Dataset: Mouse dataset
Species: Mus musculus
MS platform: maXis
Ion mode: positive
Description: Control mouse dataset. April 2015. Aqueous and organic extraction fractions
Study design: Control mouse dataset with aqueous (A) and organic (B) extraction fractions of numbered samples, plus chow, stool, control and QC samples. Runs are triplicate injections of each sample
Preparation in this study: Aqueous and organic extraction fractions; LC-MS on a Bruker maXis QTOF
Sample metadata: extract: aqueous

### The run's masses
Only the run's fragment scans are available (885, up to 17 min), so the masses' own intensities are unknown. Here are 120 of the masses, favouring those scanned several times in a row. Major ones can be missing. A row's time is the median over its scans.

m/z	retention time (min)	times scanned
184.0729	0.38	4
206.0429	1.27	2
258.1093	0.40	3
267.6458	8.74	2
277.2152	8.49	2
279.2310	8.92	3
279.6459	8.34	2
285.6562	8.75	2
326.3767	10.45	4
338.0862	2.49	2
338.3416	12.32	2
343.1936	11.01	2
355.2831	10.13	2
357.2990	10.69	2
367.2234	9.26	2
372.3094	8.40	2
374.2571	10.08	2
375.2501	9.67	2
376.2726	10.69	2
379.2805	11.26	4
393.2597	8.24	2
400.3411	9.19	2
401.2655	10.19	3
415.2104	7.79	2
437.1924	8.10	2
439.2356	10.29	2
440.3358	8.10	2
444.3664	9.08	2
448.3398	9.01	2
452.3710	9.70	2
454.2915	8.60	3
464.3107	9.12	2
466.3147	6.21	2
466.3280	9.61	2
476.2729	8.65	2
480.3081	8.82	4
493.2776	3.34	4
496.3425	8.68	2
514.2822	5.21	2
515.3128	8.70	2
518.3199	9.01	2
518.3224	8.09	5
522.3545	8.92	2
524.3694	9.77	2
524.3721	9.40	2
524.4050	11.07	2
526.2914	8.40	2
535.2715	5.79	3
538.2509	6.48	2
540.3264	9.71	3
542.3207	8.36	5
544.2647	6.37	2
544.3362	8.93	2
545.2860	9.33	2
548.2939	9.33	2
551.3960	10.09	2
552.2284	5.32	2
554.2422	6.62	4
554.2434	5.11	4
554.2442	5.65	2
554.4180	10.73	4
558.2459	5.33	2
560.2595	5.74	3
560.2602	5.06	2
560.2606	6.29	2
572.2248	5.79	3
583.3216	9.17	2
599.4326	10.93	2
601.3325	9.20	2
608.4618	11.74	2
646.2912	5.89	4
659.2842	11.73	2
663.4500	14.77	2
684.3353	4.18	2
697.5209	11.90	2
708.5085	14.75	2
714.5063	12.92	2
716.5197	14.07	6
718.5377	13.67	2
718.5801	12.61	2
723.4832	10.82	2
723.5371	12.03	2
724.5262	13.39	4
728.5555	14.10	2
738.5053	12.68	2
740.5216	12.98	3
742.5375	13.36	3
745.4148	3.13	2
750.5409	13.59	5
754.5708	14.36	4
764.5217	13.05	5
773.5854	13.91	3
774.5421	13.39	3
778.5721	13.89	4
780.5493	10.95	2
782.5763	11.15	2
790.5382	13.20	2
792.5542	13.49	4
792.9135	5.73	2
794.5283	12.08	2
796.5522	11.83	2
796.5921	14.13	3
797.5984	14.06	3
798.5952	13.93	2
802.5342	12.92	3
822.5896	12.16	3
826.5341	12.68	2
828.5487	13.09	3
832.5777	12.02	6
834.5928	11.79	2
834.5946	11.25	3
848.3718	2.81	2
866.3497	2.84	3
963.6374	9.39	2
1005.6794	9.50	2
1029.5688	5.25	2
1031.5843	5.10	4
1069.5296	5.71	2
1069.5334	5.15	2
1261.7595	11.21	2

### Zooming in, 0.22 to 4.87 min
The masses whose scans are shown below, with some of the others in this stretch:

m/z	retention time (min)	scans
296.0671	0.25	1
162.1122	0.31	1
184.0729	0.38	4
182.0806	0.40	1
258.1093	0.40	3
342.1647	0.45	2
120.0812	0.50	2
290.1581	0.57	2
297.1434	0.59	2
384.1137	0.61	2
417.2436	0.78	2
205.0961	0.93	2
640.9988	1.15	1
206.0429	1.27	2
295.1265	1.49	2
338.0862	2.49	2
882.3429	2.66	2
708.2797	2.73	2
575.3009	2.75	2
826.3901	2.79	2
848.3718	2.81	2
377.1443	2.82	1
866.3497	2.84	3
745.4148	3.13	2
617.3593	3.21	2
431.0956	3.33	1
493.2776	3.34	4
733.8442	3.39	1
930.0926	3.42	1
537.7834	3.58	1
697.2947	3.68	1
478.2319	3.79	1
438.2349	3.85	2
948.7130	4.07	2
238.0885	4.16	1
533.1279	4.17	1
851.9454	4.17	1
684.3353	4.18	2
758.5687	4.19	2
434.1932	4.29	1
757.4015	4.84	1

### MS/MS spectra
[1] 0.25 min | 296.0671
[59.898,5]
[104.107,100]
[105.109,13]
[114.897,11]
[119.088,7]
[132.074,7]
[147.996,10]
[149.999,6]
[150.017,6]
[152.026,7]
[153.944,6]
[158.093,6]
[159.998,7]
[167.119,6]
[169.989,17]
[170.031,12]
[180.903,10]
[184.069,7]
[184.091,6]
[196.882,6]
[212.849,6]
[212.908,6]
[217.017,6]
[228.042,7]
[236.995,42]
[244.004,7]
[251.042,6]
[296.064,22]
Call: Likely Glycero-3-phosphocholine, C[N+](C)(C)CCOP(=O)([O-])OCC(O)CO (C8H20NO6P, [M+K]+). This scan alone may not settle the call. Estimated probability 0.78.
Chance of each structure for C8H20NO6P [M+K]+:
- 0.78 Glycero-3-phosphocholine, C[N+](C)(C)CCOP(=O)([O-])OCC(O)CO
- 0.22 other
Fragment ions:
- 104.107 C5H14NO+ choline
- 251.042 C7H17KO5P+ loss of CH3NO
- 296.064 C8H20KNO6P+ (precursor)

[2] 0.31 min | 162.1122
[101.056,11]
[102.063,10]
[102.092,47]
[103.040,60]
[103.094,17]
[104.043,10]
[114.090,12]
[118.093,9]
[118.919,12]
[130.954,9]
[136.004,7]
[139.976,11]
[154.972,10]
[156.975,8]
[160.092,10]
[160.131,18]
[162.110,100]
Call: The ion is C7H16NO3+.

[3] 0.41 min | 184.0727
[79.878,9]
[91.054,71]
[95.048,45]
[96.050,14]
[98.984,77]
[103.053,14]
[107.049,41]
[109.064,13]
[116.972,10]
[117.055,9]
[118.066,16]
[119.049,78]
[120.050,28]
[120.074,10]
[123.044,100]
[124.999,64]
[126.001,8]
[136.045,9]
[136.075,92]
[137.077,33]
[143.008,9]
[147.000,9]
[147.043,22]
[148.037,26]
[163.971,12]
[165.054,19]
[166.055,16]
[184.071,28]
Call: The ion is C5H15NO4P+. This scan alone may not settle the call. Estimated probability 0.93.
Fragment ions:
- 98.984 H4O4P+ loss of C5H11N
- 124.999 C2H6O4P+ loss of C3H9N

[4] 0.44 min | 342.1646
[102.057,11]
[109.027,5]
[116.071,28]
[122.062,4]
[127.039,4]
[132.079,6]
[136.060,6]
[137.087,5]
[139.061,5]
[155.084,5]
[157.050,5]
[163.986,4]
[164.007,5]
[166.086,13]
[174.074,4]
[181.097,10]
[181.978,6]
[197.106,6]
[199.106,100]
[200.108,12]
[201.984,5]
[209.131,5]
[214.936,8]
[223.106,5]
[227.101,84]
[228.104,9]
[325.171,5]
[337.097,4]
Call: Best ion formula, uncertain: C15H24N3O6+. This scan alone may not settle the call. Estimated probability 0.73.
Chance of each structure for C15H23N3O6 [M+H]+:
- 0.14 Pro-Glu-Pro, O=C(O)CCC(NC(=O)C1CCCN1)C(=O)N1CCCC1C(=O)O
- 0.86 other
Fragment ions:
- 109.027 C6H5O2+
- 116.071 C5H10NO2+
- 127.039 C6H7O3+
- 132.079 C9H10N+
- 136.060 C4H10NO4+
- 139.061 C4H11O5+
- 155.084 C12H11+
- 157.050 C7H9O4+
- 166.086 C9H12NO2+
- 174.074 C7H12NO4+
- 181.097 C9H13N2O2+
- 197.106 C13H13N2+
- 199.106 C9H15N2O3+
- 223.106 C11H15N2O3+
- 227.101 C10H15N2O4+

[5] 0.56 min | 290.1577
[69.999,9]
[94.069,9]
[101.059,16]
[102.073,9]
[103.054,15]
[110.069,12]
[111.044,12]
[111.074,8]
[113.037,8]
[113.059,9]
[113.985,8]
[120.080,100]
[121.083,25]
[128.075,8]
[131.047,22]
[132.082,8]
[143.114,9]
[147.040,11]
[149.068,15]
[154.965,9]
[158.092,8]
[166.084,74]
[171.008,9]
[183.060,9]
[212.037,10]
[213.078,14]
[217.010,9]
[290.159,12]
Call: By mass alone: 103.054 C8H7+.

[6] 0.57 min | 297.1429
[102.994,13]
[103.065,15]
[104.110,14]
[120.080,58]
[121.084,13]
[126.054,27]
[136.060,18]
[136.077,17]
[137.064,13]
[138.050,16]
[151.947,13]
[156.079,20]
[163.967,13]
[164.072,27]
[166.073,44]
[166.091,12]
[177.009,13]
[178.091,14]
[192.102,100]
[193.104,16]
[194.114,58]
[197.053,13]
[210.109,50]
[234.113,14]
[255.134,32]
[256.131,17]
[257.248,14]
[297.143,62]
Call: Best ion formula, uncertain: C14H21N2O5+. This scan alone may not settle the call.

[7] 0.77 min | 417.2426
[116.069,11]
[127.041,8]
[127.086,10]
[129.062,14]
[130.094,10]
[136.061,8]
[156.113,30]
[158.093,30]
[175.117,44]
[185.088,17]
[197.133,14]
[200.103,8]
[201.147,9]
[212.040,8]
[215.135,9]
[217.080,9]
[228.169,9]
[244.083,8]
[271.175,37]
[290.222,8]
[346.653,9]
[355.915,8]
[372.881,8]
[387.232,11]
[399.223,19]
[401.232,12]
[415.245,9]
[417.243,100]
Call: Ion C17H33N6O6+, likely [M+H]+ of C17H32N6O6; structure open. This scan alone may not settle the call. Estimated probability 0.88.
Fragment ions:
- 116.069 C5H10NO2+
- 127.086 C6H11N2O+
- 156.113 C7H14N3O+
- 175.117 C6H15N4O2+
- 200.103 C8H14N3O3+
- 201.147 C11H21O3+
- 212.040 C6H6N5O4+
- 217.080 C8H13N2O5+
- 228.169 C11H22N3O2+
- 244.083 C10H14NO6+
- 271.175 C12H23N4O3+
- 387.232 C16H31N6O5+ loss of CH2O
- 417.243 C17H33N6O6+ (precursor)

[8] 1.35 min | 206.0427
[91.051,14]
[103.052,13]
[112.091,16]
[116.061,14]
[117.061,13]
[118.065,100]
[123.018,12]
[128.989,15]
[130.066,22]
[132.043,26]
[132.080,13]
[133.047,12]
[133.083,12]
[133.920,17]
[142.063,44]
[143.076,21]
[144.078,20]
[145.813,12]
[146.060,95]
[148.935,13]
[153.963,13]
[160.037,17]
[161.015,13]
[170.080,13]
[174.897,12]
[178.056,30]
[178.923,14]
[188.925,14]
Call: Best ion formula, uncertain: C10H8NO4+. This scan alone may not settle the call. Much of the strong signal is not assigned to this ion.

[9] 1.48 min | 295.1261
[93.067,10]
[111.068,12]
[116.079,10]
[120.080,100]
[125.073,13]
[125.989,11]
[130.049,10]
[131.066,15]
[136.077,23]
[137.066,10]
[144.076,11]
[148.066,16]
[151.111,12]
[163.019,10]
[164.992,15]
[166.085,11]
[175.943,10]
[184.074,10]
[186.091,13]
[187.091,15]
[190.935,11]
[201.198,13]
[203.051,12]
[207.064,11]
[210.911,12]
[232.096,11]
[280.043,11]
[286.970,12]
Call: [M+H]+ of C14H18N2O5; best candidate, uncertain: Glutamylphenylalanine, NC(CCC(=O)NC(Cc1ccccc1)C(=O)O)C(=O)O. This scan alone may not settle the call. Estimated probability 0.54.
Chance of each structure for C14H18N2O5 [M+H]+:
- 0.54 Glutamylphenylalanine, NC(CCC(=O)NC(Cc1ccccc1)C(=O)O)C(=O)O
- 0.46 other
Fragment ions:
- 120.080 C8H10N+
- 130.049 C5H8NO3+
- 136.077 C8H10NO+
- 151.111 C10H15O+
- 166.085 C9H12NO2+
- 186.091 C12H12NO+
- 207.064 C11H11O4+ loss of C3H8N2O
- 232.096 C13H14NO3+ loss of CH5NO2

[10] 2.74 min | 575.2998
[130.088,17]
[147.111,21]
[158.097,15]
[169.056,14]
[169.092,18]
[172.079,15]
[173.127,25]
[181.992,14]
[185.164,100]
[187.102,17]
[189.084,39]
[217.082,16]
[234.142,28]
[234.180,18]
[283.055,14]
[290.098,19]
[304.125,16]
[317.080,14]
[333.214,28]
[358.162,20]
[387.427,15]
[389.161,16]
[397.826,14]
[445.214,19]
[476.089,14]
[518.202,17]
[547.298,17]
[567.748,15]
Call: By mass alone: 158.097 C11H12N+, 147.111 C6H15N2O2+.

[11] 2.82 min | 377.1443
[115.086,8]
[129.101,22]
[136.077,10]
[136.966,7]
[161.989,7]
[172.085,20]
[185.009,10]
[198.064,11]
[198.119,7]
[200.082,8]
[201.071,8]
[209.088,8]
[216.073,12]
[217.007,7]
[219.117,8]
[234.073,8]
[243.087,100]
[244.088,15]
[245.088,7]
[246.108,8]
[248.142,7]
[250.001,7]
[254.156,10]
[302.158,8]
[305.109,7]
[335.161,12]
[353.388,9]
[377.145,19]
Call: [M+H]+ of C17H20N4O6; best candidate, uncertain: Riboflavin, Cc1cc2nc3c(=O)[nH]c(=O)nc-3n(CC(O)C(O)C(O)CO)c2cc1C. Estimated probability 0.68.
Chance of each structure for C17H20N4O6 [M+H]+:
- 0.68 Riboflavin, Cc1cc2nc3c(=O)[nH]c(=O)nc-3n(CC(O)C(O)C(O)CO)c2cc1C
- 0.08 Cc1cc2nc(-c3nnco3)c(=O)n(CC(O)C(O)C(O)CO)c2cc1C
- 0.05 Cc1cc2nc3[nH]c(=O)n(CC(O)C(O)C(O)CO)c(=O)c3nc2cc1C
- 0.03 Cc1cc2nc3c(=O)[nH]c(=O)[nH]c3nc2cc1CCC(O)C(O)C(O)CO
- 0.16 other
Fragment ions:
- 115.086 C5H11N2O+
- 129.101 C6H13N2O+
- 172.085 C10H10N3+
- 185.009 C7H5O6+
- 198.064 C11H8N3O+
- 200.082 C11H10N3O+
- 209.088 C5H13N4O5+
- 244.088 C16H10N3+
- 245.088 C8H13N4O5+
- 246.108 C9H16N3O5+
- 305.109 C15H17N2O5+ loss of C2H4N2O
- 377.145 C17H21N4O6+ (precursor)

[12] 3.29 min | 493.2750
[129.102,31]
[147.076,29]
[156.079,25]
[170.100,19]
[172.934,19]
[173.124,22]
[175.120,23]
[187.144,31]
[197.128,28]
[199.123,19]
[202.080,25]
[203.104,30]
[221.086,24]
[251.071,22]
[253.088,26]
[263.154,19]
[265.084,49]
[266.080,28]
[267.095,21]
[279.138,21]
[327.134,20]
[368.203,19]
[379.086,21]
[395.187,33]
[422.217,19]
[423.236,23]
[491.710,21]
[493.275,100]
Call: Ion C28H37N4O4+, likely [M+H]+ of C28H36N4O4; structure open. This scan alone may not settle the call. Estimated probability 0.77.
Chance of each structure for C28H36N4O4 [M+H]+:
- 0.25 O=C1C2c3cc(ccc3OC2c2ccc(O)cc2)C2CC(O)=NCCCN1CCCCNCCCN2
- 0.09 O=C1CC2NCCCNCCCCN(CCCN1)C(=O)C=Cc1ccc(O)c(c1)Oc1ccc2cc1
- 0.08 O=C1CC2NCCCNCCCCN(CCCN1)C(=O)C1c3c(cccc32)OC1c1ccc(O)cc1
- 0.04 O=C1CC2NCCCCNCCCN(CCCN1)C(=O)C1c3cc2ccc3OC1c1ccc(O)cc1
- 0.54 other
Fragment ions:
- 129.102 C6H13N2O+
- 147.076 C5H11N2O3+
- 156.079 C11H10N+
- 187.144 C9H19N2O2+
- 197.128 C10H17N2O2+
- 199.123 C13H15N2+
- 202.080 C7H12N3O4+
- 203.104 C8H15N2O4+
- 251.071 C16H11O3+
- 263.154 C18H19N2+
- 265.084 C17H13O3+
- 266.080 C16H12NO3+
- 279.138 C19H19O2+
- 327.134 C18H19N2O4+
- 368.203 C26H26NO+
- 395.187 C25H23N4O+
- 423.236 C24H31N4O3+ loss of C4H6O
- 493.275 C28H37N4O4+ (precursor)

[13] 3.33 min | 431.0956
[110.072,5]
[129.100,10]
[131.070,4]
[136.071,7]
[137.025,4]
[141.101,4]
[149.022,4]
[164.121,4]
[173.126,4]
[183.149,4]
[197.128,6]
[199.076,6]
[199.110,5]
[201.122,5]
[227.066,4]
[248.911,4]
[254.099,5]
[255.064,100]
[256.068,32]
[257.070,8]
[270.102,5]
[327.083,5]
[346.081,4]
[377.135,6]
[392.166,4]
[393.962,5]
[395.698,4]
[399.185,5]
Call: Precursor loses C6H8O6 to 255.064. Candidate ion formulas, none certain: C15H20N4O9P+ 0.30; C16H19N2O12+ 0.11.

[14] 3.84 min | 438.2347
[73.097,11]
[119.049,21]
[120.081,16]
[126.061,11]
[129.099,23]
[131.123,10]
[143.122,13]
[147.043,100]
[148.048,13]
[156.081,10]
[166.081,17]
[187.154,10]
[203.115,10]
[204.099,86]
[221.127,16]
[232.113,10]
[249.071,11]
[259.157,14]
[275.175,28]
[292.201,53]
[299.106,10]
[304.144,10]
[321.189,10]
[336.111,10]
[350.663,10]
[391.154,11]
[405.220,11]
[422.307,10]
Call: Likely Dicoumaroyl Spermidine, O=C(C=Cc1ccc(O)cc1)NCCCCNCCCNC(=O)C=Cc1ccc(O)cc1 (C25H31N3O4, [M+H]+). Estimated probability 0.78.
Chance of each structure for C25H31N3O4 [M+H]+:
- 0.78 Dicoumaroyl Spermidine, O=C(C=Cc1ccc(O)cc1)NCCCCNCCCNC(=O)C=Cc1ccc(O)cc1
- 0.22 other
Fragment ions:
- 119.049 C8H7O+ from *C=Cc1ccc(O)cc1
- 120.081 C8H10N+
- 147.043 C9H7O2+ coumaroyl acylium
- 156.081 C11H10N+
- 166.081 C4H12N3O4+
- 204.099 C12H14NO2+ from *CCCNC(=O)C=Cc1ccc(O)cc1
- 221.127 C12H17N2O2+ from *NCCCNC(=O)C=Cc1ccc(O)cc1
- 232.113 C17H14N+
- 275.175 C16H23N2O2+
- 292.201 C16H26N3O2+
- 304.144 C19H18N3O+

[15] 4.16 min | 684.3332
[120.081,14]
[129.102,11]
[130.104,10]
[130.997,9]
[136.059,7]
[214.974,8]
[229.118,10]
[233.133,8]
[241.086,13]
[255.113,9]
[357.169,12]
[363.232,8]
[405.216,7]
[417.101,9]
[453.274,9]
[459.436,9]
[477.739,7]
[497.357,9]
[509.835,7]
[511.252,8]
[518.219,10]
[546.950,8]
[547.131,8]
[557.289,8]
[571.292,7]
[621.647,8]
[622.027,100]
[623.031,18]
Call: Best ion formula, uncertain: C33H46N7O9+. Another ion of the same compound would help confirm this. Much of the strong signal is not assigned to this ion.

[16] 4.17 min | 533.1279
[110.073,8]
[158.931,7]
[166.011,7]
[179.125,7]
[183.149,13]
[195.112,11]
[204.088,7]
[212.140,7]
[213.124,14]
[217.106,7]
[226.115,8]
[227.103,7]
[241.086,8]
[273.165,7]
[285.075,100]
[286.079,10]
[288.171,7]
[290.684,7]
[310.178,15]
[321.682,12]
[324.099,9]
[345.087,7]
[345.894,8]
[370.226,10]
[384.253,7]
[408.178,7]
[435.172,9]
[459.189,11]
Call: Best ion formula, uncertain: C25H25O13+. Estimated probability 0.78.
Fragment ions:
- 217.106 C10H17O5+
- 241.086 C15H13O3+
- 285.075 C16H13O5+

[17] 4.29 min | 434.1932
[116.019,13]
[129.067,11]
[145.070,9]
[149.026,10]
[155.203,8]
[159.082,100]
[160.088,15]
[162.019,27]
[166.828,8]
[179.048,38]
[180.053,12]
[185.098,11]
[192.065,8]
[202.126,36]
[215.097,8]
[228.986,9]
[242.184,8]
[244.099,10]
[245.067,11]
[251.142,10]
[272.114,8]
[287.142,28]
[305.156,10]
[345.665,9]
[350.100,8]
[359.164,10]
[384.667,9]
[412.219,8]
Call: Ion C18H32N3O7S+, likely [M+H]+ of C18H31N3O7S; structure open. This scan alone may not settle the call. Estimated probability 0.85.
Chance of each structure for C18H31N3O7S [M+H]+:
- 0.16 CCCCCC(=O)CCSCC(NC(=O)CCC(N)C(=O)O)C(=O)NCC(=O)O (in silico)
- 0.84 other
Fragment ions:
- 149.026 C5H9O3S+
- 185.098 C10H17OS+
- 192.065 C10H10NO3+
- 202.126 C10H20NOS+
- 242.184 C12H24N3O2+
- 244.099 C11H18NO3S+
- 251.142 C10H23N2O3S+
- 287.142 C13H23N2O3S+
- 305.156 C14H25O7+
- 350.100 C12H20N3O7S+ loss of C6H12
- 359.164 C16H27N2O5S+ loss of C2H5NO2

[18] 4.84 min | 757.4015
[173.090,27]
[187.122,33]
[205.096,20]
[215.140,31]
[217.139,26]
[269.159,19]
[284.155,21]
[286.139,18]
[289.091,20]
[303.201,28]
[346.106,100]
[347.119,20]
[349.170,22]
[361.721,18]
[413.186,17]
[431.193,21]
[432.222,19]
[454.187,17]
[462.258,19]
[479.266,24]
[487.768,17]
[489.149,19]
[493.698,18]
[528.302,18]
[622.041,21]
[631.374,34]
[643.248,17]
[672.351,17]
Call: Unknown.

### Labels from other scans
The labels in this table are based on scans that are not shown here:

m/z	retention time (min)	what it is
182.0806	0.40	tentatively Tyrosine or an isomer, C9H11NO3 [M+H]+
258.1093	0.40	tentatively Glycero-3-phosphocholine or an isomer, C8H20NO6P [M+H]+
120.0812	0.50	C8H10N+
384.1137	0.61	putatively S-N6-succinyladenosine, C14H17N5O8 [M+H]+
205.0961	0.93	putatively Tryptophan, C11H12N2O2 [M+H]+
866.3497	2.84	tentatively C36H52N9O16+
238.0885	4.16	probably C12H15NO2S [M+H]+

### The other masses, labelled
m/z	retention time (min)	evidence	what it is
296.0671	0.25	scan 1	likely Glycero-3-phosphocholine, C8H20NO6P [M+K]+
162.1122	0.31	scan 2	probably C7H16NO3+
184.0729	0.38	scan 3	probably C5H15NO4P+
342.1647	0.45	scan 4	tentatively C15H24N3O6+
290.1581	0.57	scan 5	not assigned
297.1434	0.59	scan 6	tentatively C14H21N2O5+
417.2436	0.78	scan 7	probably C17H32N6O6 [M+H]+
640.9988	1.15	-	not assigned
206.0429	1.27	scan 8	tentatively C10H8NO4+ (the spectrum may be mixed)
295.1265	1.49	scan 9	tentatively Glutamylphenylalanine, C14H18N2O5 [M+H]+
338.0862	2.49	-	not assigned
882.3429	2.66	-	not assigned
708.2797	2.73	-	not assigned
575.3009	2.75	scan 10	not assigned
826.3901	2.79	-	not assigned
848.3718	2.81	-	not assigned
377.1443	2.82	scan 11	tentatively Riboflavin, C17H20N4O6 [M+H]+
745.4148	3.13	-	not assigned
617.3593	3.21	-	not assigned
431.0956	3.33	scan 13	not assigned
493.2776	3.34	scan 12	probably C28H36N4O4 [M+H]+
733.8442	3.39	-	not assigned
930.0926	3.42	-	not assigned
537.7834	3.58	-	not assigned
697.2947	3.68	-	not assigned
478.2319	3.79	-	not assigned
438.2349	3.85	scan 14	likely Dicoumaroyl Spermidine, C25H31N3O4 [M+H]+
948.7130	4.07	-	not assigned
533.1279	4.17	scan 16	tentatively C25H25O13+
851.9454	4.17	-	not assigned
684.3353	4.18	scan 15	tentatively C33H46N7O9+ (the spectrum may be mixed)
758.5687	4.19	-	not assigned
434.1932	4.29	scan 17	probably C18H31N3O7S [M+H]+
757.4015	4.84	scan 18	not assigned